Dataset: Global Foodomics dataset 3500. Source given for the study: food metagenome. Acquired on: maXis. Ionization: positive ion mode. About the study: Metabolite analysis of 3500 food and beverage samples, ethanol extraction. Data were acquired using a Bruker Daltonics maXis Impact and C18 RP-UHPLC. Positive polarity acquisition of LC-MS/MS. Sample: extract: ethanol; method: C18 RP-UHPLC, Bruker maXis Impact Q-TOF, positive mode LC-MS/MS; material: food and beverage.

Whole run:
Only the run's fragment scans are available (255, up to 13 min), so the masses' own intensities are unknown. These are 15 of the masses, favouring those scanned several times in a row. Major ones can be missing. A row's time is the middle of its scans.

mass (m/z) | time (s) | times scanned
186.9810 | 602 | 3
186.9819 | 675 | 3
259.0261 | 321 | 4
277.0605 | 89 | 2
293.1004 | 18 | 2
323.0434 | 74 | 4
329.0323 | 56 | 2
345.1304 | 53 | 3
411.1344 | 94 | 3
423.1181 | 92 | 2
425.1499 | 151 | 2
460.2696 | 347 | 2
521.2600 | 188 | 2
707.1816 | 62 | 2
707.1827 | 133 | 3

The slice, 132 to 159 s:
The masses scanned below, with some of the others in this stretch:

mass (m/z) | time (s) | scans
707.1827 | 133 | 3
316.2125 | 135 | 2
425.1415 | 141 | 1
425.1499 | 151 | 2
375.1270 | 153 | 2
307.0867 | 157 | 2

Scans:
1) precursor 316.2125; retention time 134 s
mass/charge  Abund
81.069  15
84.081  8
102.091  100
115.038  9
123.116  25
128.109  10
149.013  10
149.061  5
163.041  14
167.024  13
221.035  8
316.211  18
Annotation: Likely formula C16H29NO5 ([M+H]+, ion C16H30NO5+). A better scan would help confirm this. Confidence 0.81.
Chance of each structure for C16H29NO5 [M+H]+: COC(=O)CCC(=O)OCCN1C(C)(C)CC(O)CC1(C)C, p=17%; COC(=O)CCC(=O)OC1CC(C)(C)N(CCO)C(C)(C)C1 (in silico), p=4%; other, p=79%
Peak formulas, by exact mass: m/z 316.211 precursor; m/z 115.038 C5H7O3+; m/z 102.091 C5H12NO+; m/z 84.081 C5H10N+

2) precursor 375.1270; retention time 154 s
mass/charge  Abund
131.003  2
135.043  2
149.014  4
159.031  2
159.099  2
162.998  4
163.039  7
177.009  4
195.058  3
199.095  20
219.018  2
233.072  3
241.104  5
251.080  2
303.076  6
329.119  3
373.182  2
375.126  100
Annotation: Likely formula C14H24O10 ([M+Na]+, ion C14H24NaO10+). A better scan would help confirm this. Confidence 0.87.
Peak formulas, by exact mass: m/z 375.126 precursor; m/z 329.119 C13H22NaO8+ (loss of CH2O2); m/z 241.104 C10H18NaO5+ (loss of C4H6O5); m/z 199.095 C10H15O4+ (loss of C4H9NaO6); m/z 163.039 C9H7O3+; m/z 135.043 C8H7O2+

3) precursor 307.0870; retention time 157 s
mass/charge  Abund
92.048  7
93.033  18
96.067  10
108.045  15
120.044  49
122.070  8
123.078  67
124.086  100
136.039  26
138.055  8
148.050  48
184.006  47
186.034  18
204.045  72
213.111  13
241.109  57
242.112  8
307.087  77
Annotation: [M+H]+ of C13H14N4O3S, probably Cc1cc(C)nc(NS(=O)(=O)c2ccc(NC=O)cc2)n1. Confidence 0.72. Likely class: Benzene and substituted derivatives.
Chance of each structure for C13H14N4O3S [M+H]+: Cc1cc(C)nc(NS(=O)(=O)c2ccc(NC=O)cc2)n1, p=72%; other, p=28%
Peak formulas, by exact mass: m/z 307.087 precursor; m/z 241.109 C13H13N4O+ (loss of H2O2S); m/z 204.045 C6H10N3O3S+ (loss of C7H5N); m/z 184.006 C7H6NO3S+ from *S(=O)(=O)c1ccc(NC=O)cc1; m/z 148.050 C7H6N3O+ (loss of C6H9NO2S); m/z 138.055 C7H8NO2+ (loss of C6H7N3OS); m/z 136.039 C7H6NO2+ (loss of C6H9N3OS); m/z 124.086 C6H10N3+ from *Nc1nc(C)cc(C)n1; m/z 123.078 C6H9N3+•; m/z 122.070 C6H8N3+ from *Nc1nc(C)cc(C)n1; m/z 120.044 C7H6NO+ from *c1ccc(NC=O)cc1; m/z 108.045 C6H6NO+ (loss of C7H9N3O2S); m/z 93.033 C6H5O+

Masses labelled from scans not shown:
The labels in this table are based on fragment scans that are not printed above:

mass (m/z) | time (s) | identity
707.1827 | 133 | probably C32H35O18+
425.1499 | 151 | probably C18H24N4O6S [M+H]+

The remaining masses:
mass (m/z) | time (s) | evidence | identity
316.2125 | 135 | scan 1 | probably C16H29NO5 [M+H]+
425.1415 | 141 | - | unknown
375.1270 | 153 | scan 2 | probably C14H24O10 [M+Na]+
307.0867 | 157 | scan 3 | likely Cc1cc(C)nc(NS(=O)(=O)c2ccc(NC=O)cc2)n1, C13H14N4O3S [M+H]+